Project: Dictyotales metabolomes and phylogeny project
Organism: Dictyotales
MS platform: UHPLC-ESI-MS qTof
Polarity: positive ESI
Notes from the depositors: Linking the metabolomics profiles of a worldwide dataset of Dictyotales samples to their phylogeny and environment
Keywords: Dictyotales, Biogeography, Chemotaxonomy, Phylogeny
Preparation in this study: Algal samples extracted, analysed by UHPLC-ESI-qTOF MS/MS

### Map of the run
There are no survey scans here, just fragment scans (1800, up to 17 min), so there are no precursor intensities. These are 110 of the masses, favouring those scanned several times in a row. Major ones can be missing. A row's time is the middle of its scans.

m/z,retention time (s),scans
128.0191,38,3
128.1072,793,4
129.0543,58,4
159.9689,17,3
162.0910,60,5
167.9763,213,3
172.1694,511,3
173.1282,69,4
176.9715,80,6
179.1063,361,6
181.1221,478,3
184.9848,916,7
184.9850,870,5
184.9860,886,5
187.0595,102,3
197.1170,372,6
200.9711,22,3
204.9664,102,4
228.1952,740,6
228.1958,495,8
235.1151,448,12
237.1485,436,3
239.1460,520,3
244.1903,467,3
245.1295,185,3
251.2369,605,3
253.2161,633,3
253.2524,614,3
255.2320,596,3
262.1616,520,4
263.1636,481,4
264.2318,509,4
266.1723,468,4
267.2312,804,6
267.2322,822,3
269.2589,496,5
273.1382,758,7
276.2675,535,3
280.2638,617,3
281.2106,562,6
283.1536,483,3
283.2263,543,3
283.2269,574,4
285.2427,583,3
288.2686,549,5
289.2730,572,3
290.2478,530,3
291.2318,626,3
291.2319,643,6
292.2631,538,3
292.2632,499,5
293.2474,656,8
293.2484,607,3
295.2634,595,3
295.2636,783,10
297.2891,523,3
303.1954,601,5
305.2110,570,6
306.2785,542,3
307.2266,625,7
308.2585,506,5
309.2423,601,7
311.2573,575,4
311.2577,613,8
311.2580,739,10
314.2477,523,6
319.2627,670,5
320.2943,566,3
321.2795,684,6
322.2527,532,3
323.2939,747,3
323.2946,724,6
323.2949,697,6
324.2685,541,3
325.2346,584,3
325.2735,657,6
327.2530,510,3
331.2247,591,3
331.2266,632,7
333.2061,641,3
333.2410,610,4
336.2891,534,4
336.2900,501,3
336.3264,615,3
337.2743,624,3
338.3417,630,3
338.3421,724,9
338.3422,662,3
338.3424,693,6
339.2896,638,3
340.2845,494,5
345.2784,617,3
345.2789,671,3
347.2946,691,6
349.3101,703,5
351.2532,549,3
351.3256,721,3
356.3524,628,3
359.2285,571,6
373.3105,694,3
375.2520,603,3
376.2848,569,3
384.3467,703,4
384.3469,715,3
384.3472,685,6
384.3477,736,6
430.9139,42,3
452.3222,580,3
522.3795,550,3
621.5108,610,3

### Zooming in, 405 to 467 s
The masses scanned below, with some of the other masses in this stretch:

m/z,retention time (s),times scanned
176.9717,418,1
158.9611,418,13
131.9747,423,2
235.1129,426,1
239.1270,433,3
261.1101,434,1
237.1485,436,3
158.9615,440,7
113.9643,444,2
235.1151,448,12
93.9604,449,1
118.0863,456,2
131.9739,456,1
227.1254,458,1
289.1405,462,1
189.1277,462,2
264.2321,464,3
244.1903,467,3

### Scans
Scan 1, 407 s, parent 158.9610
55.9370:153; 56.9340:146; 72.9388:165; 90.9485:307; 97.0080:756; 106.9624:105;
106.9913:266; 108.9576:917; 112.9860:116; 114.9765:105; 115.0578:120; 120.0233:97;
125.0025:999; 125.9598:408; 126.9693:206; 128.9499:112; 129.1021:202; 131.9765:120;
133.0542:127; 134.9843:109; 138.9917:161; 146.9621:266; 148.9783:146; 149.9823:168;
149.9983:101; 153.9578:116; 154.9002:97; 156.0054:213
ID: Likely inorganic or metal-containing ion. Confidence 0.80.

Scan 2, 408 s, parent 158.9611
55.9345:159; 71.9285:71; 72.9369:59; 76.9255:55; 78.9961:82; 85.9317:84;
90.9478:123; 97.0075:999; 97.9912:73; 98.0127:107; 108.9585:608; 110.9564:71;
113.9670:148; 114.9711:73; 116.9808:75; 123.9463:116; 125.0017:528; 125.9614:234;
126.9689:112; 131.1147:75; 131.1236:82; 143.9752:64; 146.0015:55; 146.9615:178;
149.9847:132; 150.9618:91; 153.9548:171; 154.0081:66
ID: Likely inorganic or metal-containing ion. Confidence 0.80.

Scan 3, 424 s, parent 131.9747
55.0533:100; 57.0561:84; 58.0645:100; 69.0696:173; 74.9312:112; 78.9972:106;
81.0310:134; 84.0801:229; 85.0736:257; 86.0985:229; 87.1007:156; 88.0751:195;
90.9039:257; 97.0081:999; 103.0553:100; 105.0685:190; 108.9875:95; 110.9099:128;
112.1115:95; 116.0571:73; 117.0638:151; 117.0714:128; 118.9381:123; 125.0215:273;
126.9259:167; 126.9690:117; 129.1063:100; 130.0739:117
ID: No annotation.

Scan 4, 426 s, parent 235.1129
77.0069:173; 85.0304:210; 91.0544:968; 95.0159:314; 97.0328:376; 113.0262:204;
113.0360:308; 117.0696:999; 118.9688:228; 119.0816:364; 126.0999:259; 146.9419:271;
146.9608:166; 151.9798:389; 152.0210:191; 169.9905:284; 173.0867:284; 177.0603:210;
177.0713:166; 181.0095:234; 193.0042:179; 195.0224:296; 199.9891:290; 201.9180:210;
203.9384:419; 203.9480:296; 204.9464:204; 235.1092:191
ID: Low-mass fragments fit 119.0816 C4H11N2O2+, 117.0696 C9H9+, 91.0544 C7H7+. Commonly read as 91.0544 (benzyl or tropylium), though other structures fit.

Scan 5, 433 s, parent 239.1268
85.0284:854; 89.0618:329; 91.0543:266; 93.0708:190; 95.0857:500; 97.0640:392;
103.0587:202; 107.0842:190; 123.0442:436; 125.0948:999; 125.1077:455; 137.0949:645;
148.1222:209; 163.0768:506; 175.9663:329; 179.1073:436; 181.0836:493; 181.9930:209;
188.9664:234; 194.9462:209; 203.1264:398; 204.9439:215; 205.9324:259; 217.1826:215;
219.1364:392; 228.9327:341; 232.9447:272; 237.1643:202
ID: Best ion formula, uncertain: C13H19O4+.

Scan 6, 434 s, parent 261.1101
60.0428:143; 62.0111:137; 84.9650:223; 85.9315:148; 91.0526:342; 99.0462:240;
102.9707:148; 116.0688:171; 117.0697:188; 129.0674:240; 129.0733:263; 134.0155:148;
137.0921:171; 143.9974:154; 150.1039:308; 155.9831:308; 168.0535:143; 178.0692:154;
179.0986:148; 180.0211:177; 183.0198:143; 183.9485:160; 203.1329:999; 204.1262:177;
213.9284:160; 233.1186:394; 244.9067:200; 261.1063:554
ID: Neutral losses: C5H8O4 to 129.0674. Low-mass fragments fit 117.0697 C9H9+.

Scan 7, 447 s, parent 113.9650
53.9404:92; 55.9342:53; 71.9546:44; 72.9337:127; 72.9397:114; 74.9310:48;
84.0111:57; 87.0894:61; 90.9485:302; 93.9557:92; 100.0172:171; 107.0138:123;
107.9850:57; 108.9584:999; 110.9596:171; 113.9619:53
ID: Likely inorganic or metal-containing ion. Confidence 0.80.

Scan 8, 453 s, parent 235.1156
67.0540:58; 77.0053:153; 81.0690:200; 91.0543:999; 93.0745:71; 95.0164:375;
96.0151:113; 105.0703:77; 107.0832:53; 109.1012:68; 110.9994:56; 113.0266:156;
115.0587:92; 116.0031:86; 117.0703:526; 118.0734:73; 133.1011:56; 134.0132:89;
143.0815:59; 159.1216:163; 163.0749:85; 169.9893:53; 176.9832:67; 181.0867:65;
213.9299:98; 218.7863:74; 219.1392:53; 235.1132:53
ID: Low-mass fragments fit 143.0815 C6H11N2O2+, 133.1011 C10H13+, 117.0703 C9H9+, 109.1012 C8H13+, 105.0703 C8H9+, 91.0543 C7H7+, 81.0690 C6H9+, 67.0540 C5H7+. Commonly read as 91.0543 (benzyl or tropylium), though other structures fit.

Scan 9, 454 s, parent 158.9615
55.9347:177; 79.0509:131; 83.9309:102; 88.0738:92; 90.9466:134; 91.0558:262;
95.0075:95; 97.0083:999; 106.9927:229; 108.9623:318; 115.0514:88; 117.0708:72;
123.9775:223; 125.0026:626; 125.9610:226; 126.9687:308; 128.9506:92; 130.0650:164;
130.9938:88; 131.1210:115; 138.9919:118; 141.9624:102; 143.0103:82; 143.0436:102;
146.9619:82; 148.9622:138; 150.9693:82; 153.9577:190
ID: Likely salt cluster ion. A better scan would help confirm this. Confidence 0.78.

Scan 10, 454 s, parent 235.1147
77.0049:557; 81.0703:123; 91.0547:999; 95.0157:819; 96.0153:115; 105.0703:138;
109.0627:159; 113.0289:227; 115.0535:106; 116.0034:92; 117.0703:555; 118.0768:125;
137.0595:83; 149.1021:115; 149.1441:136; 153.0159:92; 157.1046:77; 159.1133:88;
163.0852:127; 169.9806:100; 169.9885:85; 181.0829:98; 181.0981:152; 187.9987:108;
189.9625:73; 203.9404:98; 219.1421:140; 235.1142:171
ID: Low-mass fragments fit 117.0703 C9H9+, 115.0535 C9H7+, 105.0703 C8H9+, 91.0547 C7H7+, 81.0703 C6H9+. Commonly read as 91.0547 (benzyl or tropylium), though other structures fit.

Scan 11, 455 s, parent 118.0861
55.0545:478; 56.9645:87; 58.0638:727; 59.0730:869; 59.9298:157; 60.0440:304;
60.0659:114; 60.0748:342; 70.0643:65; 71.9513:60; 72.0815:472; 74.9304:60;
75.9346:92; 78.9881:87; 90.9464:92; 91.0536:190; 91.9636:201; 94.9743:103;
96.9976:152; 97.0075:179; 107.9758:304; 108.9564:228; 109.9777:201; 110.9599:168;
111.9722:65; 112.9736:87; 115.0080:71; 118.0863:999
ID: Composition C5H12NO2+; not identified further.

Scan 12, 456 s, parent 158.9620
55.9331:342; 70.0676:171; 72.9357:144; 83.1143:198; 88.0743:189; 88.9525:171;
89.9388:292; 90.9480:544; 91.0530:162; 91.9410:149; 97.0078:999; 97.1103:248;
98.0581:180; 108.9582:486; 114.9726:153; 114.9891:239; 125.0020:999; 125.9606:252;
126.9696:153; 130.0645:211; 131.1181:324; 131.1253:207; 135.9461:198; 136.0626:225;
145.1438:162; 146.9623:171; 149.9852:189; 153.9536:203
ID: Likely salt cluster ion. A better scan would help confirm this. Confidence 0.73.

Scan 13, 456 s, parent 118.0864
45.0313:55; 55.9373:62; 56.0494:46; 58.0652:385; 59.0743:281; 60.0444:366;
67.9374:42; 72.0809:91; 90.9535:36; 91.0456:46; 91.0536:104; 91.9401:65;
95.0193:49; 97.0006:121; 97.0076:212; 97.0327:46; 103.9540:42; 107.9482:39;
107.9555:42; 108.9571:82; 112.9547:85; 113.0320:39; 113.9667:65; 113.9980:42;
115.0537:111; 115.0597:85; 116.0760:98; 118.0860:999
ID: Best ion formula, uncertain: C5H12NO2+.

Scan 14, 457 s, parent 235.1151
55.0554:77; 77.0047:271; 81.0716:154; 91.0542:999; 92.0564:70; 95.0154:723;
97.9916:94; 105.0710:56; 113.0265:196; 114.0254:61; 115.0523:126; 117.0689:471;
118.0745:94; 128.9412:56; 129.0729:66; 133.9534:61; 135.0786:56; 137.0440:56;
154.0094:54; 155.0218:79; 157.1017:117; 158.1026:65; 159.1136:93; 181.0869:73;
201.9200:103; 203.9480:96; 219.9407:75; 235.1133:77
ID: Low-mass fragments fit 157.1017 C12H13+, 91.0542 C7H7+. Commonly read as 91.0542 (benzyl or tropylium), though other structures fit.

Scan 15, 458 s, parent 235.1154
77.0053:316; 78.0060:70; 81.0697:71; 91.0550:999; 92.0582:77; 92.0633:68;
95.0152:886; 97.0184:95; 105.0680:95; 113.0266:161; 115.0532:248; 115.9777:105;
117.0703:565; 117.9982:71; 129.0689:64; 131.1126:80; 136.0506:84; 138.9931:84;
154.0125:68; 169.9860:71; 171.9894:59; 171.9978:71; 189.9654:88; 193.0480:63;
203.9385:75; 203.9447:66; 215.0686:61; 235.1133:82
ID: Low-mass fragments fit 117.0703 C9H9+, 91.0550 C7H7+, 81.0697 C6H9+. Commonly read as 91.0550 (benzyl or tropylium), though other structures fit.

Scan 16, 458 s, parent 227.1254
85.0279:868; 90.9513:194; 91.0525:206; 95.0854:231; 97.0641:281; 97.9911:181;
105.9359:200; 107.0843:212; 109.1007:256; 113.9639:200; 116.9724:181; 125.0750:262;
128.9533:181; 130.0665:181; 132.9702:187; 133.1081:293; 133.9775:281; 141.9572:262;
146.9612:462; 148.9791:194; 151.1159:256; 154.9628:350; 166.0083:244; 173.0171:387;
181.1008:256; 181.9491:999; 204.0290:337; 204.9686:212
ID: Low-mass fragments fit 109.1007 C8H13+, 85.0279 C4H5O2+.

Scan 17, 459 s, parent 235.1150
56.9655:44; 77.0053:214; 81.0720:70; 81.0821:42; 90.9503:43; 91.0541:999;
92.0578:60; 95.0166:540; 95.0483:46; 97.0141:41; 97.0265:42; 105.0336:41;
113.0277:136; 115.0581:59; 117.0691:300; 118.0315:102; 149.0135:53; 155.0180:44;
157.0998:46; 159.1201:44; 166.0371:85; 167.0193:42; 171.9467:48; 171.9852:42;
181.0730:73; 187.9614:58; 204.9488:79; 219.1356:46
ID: Low-mass fragments fit 117.0691 C9H9+, 91.0541 C7H7+. Commonly read as 91.0541 (benzyl or tropylium), though other structures fit.

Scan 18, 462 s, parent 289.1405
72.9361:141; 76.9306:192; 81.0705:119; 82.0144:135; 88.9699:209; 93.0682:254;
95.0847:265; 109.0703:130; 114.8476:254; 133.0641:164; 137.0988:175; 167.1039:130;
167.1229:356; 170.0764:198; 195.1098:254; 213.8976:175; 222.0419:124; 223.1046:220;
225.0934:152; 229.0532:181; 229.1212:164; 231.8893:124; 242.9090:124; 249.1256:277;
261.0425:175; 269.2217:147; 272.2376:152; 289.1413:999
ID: Best ion formula, uncertain: C15H22NaO4+. Much of the strong signal is not assigned to this ion.

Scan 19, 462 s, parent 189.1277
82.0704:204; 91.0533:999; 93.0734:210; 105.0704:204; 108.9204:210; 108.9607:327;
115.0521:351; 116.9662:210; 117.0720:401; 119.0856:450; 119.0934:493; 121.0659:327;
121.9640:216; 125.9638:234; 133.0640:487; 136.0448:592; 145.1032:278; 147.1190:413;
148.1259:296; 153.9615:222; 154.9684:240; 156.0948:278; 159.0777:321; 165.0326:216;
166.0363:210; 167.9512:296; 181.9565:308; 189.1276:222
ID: Composition C13H17O+; not identified further. A better scan would help confirm this. Much of the strong signal is not assigned to this ion.

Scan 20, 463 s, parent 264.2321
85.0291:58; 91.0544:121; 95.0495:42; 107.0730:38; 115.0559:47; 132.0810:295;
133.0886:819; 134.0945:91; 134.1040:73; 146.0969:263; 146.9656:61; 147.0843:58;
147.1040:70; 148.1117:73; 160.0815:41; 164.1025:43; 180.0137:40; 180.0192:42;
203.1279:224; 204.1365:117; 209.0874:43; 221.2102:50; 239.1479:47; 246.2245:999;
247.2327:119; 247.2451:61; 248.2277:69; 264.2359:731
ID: Low-mass fragments fit 148.1117 C10H14N+, 91.0544 C7H7+.

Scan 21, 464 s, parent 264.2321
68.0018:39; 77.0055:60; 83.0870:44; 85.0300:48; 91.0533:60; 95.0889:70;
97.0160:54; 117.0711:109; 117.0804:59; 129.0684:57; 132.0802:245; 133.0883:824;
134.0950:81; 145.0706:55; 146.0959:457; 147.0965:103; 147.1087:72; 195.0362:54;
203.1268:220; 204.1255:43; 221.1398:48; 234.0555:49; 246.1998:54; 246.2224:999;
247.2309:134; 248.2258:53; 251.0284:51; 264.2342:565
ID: Neutral losses: H2O to 246.2224. Formula candidates: C17H30NO+, score 0.95. The first would be C17H29NO as [M+H]+. If C17H30NO+: peaks explained: 246.2224 C17H28N+, 132.0802 C9H10N+, 91.0533 C7H7+.

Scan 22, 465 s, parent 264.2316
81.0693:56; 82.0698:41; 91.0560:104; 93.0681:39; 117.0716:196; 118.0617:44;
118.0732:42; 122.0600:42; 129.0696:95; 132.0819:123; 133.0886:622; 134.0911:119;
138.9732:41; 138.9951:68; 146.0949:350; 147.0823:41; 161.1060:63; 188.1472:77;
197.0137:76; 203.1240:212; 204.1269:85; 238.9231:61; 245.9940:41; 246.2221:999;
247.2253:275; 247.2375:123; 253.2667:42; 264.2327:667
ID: Composition C17H30NO+; not identified further. Confidence 0.91.
Ranked candidates for C17H29NO [M+H]+: 2-(dibutylamino)-1-phenylpropan-1-ol, CCCCN(CCCC)C(C)C(O)c1ccccc1: 20% | something else: 80%
Peak formulas, by exact mass: 81.0693 C6H9+ | 122.0600 C7H8NO+ | 129.0696 C10H9+ | 246.2221 C17H28N+ | 264.2327 C17H30NO+ precursor

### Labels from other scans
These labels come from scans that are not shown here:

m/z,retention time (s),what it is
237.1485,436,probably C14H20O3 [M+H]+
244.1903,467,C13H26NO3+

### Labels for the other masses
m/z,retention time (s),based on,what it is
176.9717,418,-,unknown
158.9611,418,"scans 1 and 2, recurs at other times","probably an inorganic or metal-containing ion (perhaps background, or a peak's tail)"
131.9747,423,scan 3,unknown
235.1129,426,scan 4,unknown
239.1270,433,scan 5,tentatively C13H19O4+
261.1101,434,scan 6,unknown
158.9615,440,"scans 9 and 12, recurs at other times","probably a salt cluster ion (perhaps background, or a peak's tail)"
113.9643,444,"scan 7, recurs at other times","probably an inorganic or metal-containing ion (perhaps background, or a peak's tail)"
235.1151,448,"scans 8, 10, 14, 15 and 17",unknown
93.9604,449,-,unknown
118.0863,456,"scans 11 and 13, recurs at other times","probably C5H12NO2+ (perhaps background, or a peak's tail)"
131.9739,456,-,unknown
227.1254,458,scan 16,unknown
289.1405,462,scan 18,tentatively C15H22NaO4+ (the spectrum may be mixed)
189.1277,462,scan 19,probably C13H17O+ (the spectrum may be mixed)
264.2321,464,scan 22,C17H30NO+